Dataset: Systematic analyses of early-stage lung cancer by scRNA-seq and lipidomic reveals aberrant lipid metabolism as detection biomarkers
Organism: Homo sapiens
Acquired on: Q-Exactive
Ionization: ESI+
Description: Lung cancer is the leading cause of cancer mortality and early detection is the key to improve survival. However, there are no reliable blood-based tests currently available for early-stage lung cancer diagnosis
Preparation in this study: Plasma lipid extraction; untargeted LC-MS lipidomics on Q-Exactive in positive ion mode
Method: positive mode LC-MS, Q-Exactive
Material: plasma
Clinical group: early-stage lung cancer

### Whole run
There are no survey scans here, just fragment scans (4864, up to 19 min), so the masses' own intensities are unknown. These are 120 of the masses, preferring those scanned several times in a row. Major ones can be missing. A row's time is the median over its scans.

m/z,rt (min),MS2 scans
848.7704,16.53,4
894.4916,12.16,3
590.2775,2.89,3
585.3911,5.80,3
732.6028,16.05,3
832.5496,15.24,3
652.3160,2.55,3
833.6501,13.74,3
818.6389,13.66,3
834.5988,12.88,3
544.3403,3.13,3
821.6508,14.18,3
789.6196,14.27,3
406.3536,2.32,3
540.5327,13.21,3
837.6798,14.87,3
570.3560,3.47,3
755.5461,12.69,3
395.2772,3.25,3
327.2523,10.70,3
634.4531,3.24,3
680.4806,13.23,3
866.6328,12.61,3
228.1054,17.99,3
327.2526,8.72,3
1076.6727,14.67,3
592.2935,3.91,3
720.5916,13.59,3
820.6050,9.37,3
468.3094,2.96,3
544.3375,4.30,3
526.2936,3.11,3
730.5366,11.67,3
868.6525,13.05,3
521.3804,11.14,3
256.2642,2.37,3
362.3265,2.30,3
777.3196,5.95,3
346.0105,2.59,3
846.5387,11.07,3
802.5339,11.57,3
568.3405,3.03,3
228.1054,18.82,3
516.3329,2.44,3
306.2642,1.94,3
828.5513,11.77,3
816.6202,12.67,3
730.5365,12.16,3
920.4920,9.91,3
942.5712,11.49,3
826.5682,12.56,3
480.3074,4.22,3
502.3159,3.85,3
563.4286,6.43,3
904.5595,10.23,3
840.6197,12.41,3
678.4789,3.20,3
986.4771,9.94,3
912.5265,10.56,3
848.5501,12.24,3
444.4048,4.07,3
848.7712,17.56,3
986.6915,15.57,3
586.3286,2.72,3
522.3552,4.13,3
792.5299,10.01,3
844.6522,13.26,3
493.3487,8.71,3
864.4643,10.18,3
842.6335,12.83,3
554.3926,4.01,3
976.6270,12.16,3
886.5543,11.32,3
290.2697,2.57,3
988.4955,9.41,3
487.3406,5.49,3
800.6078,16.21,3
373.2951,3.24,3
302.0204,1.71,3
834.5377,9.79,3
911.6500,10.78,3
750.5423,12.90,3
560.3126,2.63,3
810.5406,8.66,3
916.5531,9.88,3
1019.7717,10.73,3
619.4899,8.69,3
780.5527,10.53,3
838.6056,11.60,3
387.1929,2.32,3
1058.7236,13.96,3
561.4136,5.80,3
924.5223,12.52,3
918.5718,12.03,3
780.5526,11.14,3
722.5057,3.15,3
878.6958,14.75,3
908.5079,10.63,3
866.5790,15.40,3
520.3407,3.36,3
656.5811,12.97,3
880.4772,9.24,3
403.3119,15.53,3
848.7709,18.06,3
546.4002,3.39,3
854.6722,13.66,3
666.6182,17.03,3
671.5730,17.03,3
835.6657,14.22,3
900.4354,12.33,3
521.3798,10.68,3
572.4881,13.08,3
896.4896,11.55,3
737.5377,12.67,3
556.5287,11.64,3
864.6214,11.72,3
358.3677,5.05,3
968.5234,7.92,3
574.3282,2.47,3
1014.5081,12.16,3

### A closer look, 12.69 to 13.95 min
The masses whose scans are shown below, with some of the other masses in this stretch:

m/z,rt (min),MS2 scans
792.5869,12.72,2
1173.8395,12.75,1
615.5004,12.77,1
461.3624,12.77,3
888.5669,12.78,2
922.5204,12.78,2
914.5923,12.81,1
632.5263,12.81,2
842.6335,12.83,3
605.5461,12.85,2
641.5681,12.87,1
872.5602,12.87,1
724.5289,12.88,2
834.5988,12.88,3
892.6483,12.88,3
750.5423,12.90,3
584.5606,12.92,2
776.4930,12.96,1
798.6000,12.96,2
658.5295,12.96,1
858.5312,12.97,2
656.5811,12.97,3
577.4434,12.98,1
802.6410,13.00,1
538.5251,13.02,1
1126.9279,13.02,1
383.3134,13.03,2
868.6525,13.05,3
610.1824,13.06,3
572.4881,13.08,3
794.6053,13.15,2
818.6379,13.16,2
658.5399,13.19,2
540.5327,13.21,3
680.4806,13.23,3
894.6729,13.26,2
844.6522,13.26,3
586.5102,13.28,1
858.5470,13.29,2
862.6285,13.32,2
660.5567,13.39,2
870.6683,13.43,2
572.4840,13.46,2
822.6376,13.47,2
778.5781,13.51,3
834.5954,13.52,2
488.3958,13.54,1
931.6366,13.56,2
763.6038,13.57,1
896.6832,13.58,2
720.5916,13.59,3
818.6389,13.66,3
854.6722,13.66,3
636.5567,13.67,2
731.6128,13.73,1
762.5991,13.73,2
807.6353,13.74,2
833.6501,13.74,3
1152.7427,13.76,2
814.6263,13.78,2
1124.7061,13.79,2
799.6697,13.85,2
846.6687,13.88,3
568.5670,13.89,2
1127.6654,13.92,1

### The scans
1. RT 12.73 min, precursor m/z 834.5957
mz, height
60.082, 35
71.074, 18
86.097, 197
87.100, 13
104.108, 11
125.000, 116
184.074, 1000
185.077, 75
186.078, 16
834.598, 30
Probably PC 40:6, C48H84NO8P, as [M+H]+. A better scan would help confirm this.
Fragment ions: 86.097 C5H12N+; 125.000 C2H6O4P+; 184.074 C5H15NO4P+; 834.598 C48H85NO8P+ precursor

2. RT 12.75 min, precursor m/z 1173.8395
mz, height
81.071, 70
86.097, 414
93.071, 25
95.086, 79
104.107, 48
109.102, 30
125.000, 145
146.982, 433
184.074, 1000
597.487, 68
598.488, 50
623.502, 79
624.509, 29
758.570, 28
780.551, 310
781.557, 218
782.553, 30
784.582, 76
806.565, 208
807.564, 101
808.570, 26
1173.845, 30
By mass alone: 95.086 C7H11+, 86.097 C5H12N+, 81.071 C6H9+.

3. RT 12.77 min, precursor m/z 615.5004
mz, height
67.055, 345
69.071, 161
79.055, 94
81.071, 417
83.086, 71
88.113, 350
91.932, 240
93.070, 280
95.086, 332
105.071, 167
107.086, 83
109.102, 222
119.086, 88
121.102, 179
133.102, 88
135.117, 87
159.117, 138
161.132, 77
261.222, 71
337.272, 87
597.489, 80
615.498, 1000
C39H67O5+; most likely C39H66O5 as [M+H]+. No structure assigned. A better scan would help confirm this.
Fragment ions: 67.055 C5H7+; 69.071 C5H9+; 79.055 C6H7+; 81.071 C6H9+; 83.086 C6H11+; 93.070 C7H9+; 95.086 C7H11+; 105.071 C8H9+; 107.086 C8H11+; 109.102 C8H13+; 119.086 C9H11+; 121.102 C9H13+; 133.102 C10H13+; 135.117 C10H15+; 159.117 C12H15+; 161.132 C12H17+; 261.222 C18H29O+; 597.489 C39H65O4+ (H2O lost); 615.498 C39H67O5+ precursor

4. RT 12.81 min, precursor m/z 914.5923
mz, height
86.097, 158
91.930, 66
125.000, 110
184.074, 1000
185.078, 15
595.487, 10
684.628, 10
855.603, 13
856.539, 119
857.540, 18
Tentatively the lipid PC 44:10;O2 (C52H84NO10P, [M+H]+).
Fragment ions: 86.097 C5H12N+; 125.000 C2H6O4P+; 184.074 C5H15NO4P+

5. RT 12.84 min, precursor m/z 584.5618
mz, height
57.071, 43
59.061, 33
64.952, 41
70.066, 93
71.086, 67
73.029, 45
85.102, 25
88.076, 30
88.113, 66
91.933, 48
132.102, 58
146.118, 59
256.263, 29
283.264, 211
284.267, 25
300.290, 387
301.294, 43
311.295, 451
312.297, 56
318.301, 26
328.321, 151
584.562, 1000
C36H74NO4+; most likely C36H73NO4 as [M+H]+. No structure assigned. Class: Fatty Acyls.
Fragment ions: 57.071 C4H9+; 70.066 C4H8N+; 71.086 C5H11+; 73.029 C3H5O2+; 85.102 C6H13+; 88.076 C4H10NO+; 88.113 C5H14N+; 132.102 C6H14NO2+; 146.118 C7H16NO2+; 256.263 C16H34NO+; 283.264 C18H35O2+; 300.290 C18H38NO2+; 311.295 C20H39O2+; 318.301 C18H40NO3+; 328.321 C20H42NO2+; 584.562 C36H74NO4+ precursor

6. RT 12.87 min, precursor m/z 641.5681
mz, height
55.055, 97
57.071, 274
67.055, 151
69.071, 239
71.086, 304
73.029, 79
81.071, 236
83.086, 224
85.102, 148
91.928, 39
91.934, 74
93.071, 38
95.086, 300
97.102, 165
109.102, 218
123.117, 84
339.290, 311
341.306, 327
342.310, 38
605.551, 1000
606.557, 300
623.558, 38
Tentative composition C39H77O6+.
Fragment ions: 55.055 C4H7+; 57.071 C4H9+; 67.055 C5H7+; 69.071 C5H9+; 71.086 C5H11+; 73.029 C3H5O2+; 81.071 C6H9+; 83.086 C6H11+; 85.102 C6H13+; 95.086 C7H11+; 97.102 C7H13+; 109.102 C8H13+; 123.117 C9H15+; 339.290 C21H39O3+; 341.306 C21H41O3+; 605.551 C39H73O4+ (2 H2O lost)

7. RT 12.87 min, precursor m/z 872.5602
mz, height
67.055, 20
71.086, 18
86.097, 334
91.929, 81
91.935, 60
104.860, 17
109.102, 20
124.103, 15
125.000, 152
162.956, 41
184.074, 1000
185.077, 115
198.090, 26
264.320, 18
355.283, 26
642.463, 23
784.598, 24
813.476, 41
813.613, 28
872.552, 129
Appears at about the same time as scan 1, and the two masses fit one molecule, C48H84NO8P, as [M+H]+ there and [M+K]+ here. Tentatively the lipid PC 40:6 (C48H84NO8P, [M+K]+). This ion alone may not settle the call.
Fragment ions: 86.097 C5H12N+; 162.956 C2H5KO4P+; 872.552 C48H84KNO8P+ precursor

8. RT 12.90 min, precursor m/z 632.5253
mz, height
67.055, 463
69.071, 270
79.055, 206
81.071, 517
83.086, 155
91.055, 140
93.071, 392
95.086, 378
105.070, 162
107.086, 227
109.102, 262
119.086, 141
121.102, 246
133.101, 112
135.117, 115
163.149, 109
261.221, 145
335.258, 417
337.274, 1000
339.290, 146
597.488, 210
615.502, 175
Comes out with scan 3, and the two masses fit one molecule, C39H66O5, as [M+H]+ there and [M+NH4]+ here. [M+NH4]+ of DG 18:2_18:3, C39H66O5 (rule-based lipid annotation). Chain lengths come from the fragments; sn-positions and double-bond positions are open.
Fragment ions: 67.055 C5H7+; 69.071 C5H9+; 79.055 C6H7+; 81.071 C6H9+; 83.086 C6H11+; 91.055 C7H7+; 93.071 C7H9+; 95.086 C7H11+; 105.070 C8H9+; 107.086 C8H11+; 109.102 C8H13+; 119.086 C9H11+; 121.102 C9H13+; 133.101 C10H13+; 135.117 C10H15+; 163.149 C12H19+; 261.221 C18H29O+; 335.258 C21H35O3+; 337.274 C21H37O3+; 339.290 C21H39O3+; 597.488 C39H65O4+ (H2O + NH3 lost); 615.502 C39H67O5+ (NH3 lost)

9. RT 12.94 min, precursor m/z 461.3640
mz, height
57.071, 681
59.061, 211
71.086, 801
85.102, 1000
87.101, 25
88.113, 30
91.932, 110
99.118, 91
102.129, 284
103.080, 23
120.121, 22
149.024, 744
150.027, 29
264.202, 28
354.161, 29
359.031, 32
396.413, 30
[M+H]+ of C29H48O4; a weak lead is CC(C)CCCCCCCCOC(=O)c1ccccc1C(=O)OCCCCCCCC(C)C or something close to it.
Chance of each structure for C29H48O4 [M+H]+: CC(C)CCCCCCCCOC(=O)c1ccccc1C(=O)OCCCCCCCC(C)C, p=10%; 1-O-decyl 2-O-undecyl benzene-1,2-dicarboxylate, CCCCCCCCCCCOC(=O)c1ccccc1C(=O)OCCCCCCCCCC, p=8%; CC(C)CCCCCCCCCCOC(=O)c1ccccc1C(=O)OCCCCCC(C)C, p=5%; 1-O-decyl 2-O-(9-methyldecyl) benzene-1,2-dicarboxylate, CCCCCCCCCCOC(=O)c1ccccc1C(=O)OCCCCCCCCC(C)C, p=4%; 2-O-(8-methylnonyl) 1-O-undecyl benzene-1,2-dicarboxylate, CCCCCCCCCCCOC(=O)c1ccccc1C(=O)OCCCCCCCC(C)C, p=3%; something else, p=70%
Fragment ions: 57.071 C4H9+; 71.086 C5H11+; 85.102 C6H13+; 99.118 C7H15+; 149.024 C8H5O3+

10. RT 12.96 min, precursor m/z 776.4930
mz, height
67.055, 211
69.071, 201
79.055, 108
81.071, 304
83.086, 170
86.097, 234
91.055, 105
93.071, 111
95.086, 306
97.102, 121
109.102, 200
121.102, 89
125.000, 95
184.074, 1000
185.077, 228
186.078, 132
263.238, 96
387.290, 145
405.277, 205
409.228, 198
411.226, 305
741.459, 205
Mass differences fit H2O + NH3 to 741.459. By mass alone: 121.102 C9H13+, 109.102 C8H13+, 97.102 C7H13+, 95.086 C7H11+, 93.071 C7H9+, 91.055 C7H7+, 86.097 C5H12N+, 83.086 C6H11+, 81.071 C6H9+, 79.055 C6H7+, 69.071 C5H9+, 67.055 C5H7+.

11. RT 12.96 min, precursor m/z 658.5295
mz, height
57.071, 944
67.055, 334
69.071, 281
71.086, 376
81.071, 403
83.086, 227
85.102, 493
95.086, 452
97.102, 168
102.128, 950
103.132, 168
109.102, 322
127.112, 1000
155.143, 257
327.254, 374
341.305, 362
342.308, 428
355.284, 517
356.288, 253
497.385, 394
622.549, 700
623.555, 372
By mass alone: 109.102 C8H13+, 102.128 C6H16N+, 97.102 C7H13+, 95.086 C7H11+, 85.102 C6H13+, 83.086 C6H11+, 81.071 C6H9+, 71.086 C5H11+, 69.071 C5H9+, 67.055 C5H7+, 57.071 C4H9+.

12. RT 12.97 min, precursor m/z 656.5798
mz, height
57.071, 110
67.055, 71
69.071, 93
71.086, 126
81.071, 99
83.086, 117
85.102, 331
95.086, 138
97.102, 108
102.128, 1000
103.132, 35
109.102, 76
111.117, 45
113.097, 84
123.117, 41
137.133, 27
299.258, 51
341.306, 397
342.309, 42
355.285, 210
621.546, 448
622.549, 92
Tentative composition C39H78NO6+.
Fragment ions: 57.071 C4H9+; 67.055 C5H7+; 69.071 C5H9+; 71.086 C5H11+; 81.071 C6H9+; 83.086 C6H11+; 85.102 C6H13+; 95.086 C7H11+; 97.102 C7H13+; 109.102 C8H13+; 111.117 C8H15+; 113.097 C7H13O+; 123.117 C9H15+; 299.258 C18H35O3+; 341.306 C21H41O3+; 355.285 C21H39O4+; 621.546 C39H73O5+ (H2O + NH3 lost)

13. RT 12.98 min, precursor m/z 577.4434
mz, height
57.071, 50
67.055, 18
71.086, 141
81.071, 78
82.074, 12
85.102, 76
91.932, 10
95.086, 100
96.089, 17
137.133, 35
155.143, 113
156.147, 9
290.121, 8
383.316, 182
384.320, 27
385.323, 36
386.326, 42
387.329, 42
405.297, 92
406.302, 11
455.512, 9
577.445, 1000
Tentative composition C33H62NaO6+.
Fragment ions: 57.071 C4H9+; 67.055 C5H7+; 71.086 C5H11+; 81.071 C6H9+; 85.102 C6H13+; 95.086 C7H11+; 137.133 C10H17+; 155.143 C10H19O+; 405.297 C23H42NaO4+ (C10H20O2 lost); 577.445 C33H62NaO6+ precursor

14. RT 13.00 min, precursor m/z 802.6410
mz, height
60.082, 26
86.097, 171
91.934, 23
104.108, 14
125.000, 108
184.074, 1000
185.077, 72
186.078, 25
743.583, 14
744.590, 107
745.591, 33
Tentatively the lipid SM 39:3;O3 (C44H85N2O7P, [M+NH4]+).
Fragment ions: 86.097 C5H12N+; 744.590 C42H83NO7P+ (C2H6N2 lost)

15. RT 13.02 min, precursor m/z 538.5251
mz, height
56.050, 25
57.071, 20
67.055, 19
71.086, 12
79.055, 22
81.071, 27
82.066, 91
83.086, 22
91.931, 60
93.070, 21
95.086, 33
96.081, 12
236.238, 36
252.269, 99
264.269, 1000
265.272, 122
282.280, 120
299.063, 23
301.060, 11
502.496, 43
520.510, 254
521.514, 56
Tentatively the lipid Cer 34:1;O2 (C34H67NO3, [M+H]+).
Fragment ions: 82.066 C5H8N+; 252.269 C17H34N+; 264.269 C18H34N+; 282.280 C18H36NO+; 520.510 C34H66NO2+ (H2O lost)

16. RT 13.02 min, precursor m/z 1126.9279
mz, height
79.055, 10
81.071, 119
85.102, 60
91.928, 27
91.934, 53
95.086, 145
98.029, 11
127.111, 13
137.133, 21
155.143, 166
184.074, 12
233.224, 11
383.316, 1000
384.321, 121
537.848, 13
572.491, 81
By mass alone: 95.086 C7H11+, 85.102 C6H13+, 81.071 C6H9+.

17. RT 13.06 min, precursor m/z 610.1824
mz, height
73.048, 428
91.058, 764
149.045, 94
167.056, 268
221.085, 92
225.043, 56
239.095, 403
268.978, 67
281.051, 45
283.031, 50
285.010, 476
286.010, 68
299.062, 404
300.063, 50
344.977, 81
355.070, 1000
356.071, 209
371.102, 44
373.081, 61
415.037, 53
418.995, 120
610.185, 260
Likely siloxane background ion.

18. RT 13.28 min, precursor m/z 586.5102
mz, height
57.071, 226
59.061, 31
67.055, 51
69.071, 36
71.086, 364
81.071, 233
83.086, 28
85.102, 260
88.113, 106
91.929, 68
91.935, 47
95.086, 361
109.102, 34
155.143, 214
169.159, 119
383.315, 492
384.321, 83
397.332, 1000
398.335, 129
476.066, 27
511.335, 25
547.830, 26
C34H68NO6+; most likely C34H64O6 as [M+NH4]+. No structure assigned. Class: Glycerolipids.
Fragment ions: 57.071 C4H9+; 67.055 C5H7+; 71.086 C5H11+; 81.071 C6H9+; 85.102 C6H13+; 95.086 C7H11+; 155.143 C10H19O+; 169.159 C11H21O+; 383.315 C23H43O4+; 397.332 C24H45O4+ (C10H23NO2 lost)

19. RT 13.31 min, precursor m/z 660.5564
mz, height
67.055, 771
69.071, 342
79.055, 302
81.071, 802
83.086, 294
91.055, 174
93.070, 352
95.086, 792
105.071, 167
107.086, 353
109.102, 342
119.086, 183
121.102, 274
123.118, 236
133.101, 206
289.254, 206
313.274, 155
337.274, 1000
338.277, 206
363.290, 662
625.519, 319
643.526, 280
diacylglycerol; DG 18:2_20:3; C41H70O5; [M+NH4]+.
Fragment ions: 67.055 C5H7+; 69.071 C5H9+; 79.055 C6H7+; 81.071 C6H9+; 83.086 C6H11+; 91.055 C7H7+; 93.070 C7H9+; 95.086 C7H11+; 105.071 C8H9+; 107.086 C8H11+; 109.102 C8H13+; 119.086 C9H11+; 121.102 C9H13+; 123.118 C9H15+; 133.101 C10H13+; 289.254 C20H33O+; 313.274 C19H37O3+; 337.274 C21H37O3+; 363.290 C23H39O3+; 625.519 C41H69O4+ (H2O + NH3 lost)

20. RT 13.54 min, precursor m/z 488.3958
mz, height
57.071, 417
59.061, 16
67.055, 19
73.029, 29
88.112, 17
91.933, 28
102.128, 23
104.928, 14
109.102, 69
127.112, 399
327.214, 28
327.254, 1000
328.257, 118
Tentative composition C27H54NO6+.
Fragment ions: 57.071 C4H9+; 109.102 C8H13+; 127.112 C8H15O+; 327.254 C19H35O4+ (C8H19NO2 lost)

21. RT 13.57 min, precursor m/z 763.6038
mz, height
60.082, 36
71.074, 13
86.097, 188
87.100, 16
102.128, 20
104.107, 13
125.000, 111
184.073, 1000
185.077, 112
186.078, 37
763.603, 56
Tentatively the lipid PC 34:0 (C42H84NO8P, [M+H]+). The selected precursor is its M+1 isotope peak.

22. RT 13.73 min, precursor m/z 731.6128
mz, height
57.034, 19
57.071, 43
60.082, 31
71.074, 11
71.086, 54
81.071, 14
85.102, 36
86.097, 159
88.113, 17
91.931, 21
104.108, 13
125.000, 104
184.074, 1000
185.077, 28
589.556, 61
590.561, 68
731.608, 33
Ion formula C41H84N2O6P+; adduct and structure open.
Fragment ions: 57.071 C4H9+; 71.086 C5H11+; 86.097 C5H12N+; 125.000 C2H6O4P+; 184.074 C5H15NO4P+; 731.608 C41H84N2O6P+ precursor

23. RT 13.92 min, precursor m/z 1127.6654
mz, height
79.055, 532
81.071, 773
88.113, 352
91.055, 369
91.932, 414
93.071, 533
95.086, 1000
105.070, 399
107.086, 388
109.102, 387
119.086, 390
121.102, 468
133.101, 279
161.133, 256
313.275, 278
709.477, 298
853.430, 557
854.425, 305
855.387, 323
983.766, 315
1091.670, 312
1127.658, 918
By mass alone: 161.133 C12H17+, 121.102 C9H13+, 119.086 C9H11+, 109.102 C8H13+, 107.086 C8H11+, 105.070 C8H9+, 95.086 C7H11+, 93.071 C7H9+, 91.055 C7H7+, 88.113 C5H14N+, 81.071 C6H9+, 79.055 C6H7+. Possible markers: 91.055 (benzyl or tropylium).

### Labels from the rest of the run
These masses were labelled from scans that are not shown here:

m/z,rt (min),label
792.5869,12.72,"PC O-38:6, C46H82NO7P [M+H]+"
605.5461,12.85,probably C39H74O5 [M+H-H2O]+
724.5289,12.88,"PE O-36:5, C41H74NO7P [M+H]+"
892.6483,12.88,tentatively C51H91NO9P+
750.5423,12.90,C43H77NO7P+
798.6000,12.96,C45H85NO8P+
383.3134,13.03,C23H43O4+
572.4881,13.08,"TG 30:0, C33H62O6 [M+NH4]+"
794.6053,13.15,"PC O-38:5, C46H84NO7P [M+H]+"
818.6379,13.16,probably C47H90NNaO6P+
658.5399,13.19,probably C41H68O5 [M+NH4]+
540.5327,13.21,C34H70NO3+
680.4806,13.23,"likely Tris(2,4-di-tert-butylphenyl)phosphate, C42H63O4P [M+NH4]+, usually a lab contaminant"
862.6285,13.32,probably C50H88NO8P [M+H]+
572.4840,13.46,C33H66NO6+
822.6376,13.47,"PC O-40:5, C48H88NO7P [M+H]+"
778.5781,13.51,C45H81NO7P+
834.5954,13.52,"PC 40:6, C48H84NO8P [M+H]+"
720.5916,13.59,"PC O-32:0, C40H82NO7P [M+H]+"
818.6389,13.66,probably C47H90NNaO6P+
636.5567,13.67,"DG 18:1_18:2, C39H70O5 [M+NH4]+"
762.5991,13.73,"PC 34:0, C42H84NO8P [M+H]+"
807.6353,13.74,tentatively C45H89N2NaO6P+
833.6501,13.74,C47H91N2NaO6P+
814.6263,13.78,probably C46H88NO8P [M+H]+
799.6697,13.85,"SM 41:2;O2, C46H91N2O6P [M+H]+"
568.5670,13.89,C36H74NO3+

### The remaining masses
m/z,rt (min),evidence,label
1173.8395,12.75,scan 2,unassigned
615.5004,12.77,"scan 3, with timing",probably [M+H]+ of the molecule that gives 632.5263 (DG 18:2_18:3)
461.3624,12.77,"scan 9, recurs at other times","tentatively CC(C)CCCCCCCCOC(=O)c1ccccc1C(=O)OCCCCCCCC(C)C or an isomer, C29H48O4 [M+H]+, usually a lab contaminant (perhaps background, or a peak's tail)"
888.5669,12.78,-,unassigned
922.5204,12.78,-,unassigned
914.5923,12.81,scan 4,"tentatively PC 44:10;O2, C52H84NO10P [M+H]+"
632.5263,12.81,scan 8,"DG 18:2_18:3, C39H66O5 [M+NH4]+"
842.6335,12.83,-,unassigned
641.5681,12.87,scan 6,tentatively C39H77O6+
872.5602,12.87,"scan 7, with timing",probably [M+K]+ of the molecule that gives 834.5988 (likely PC 40:6)
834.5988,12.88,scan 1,"likely PC 40:6, C48H84NO8P [M+H]+"
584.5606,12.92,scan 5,probably C36H73NO4 [M+H]+
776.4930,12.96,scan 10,unassigned
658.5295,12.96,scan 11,unassigned
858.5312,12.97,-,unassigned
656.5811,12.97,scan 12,tentatively C39H78NO6+
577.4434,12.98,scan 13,tentatively C33H62NaO6+
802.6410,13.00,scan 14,"tentatively SM 39:3;O3, C44H85N2O7P [M+NH4]+"
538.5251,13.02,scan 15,"tentatively Cer 34:1;O2, C34H67NO3 [M+H]+"
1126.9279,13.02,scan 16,unassigned
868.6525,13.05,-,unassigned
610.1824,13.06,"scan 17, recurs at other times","probably a siloxane background ion (perhaps background, or a peak's tail)"
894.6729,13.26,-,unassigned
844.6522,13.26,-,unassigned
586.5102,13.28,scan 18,probably C34H64O6 [M+NH4]+
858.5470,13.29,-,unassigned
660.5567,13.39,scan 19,"DG 18:2_20:3, C41H70O5 [M+NH4]+"
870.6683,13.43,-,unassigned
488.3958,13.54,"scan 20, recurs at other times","tentatively C27H54NO6+ (perhaps background, or a peak's tail)"
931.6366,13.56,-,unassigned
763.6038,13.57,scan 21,perhaps an isotope peak of C42H85NO8P+
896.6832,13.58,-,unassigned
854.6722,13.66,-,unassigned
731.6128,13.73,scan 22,C41H84N2O6P+
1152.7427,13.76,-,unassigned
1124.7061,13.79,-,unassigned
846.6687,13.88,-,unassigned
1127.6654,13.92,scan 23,unassigned

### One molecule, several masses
- At 12.81 min, 2 masses probably come from one molecule, DG 18:2_18:3 (C39H66O5): 632.5263 [M+NH4]+ and 615.5004 [M+H]+.
- At 12.88 min, 2 masses probably come from one molecule, likely PC 40:6 (C48H84NO8P): 834.5988 [M+H]+ and 872.5602 [M+K]+.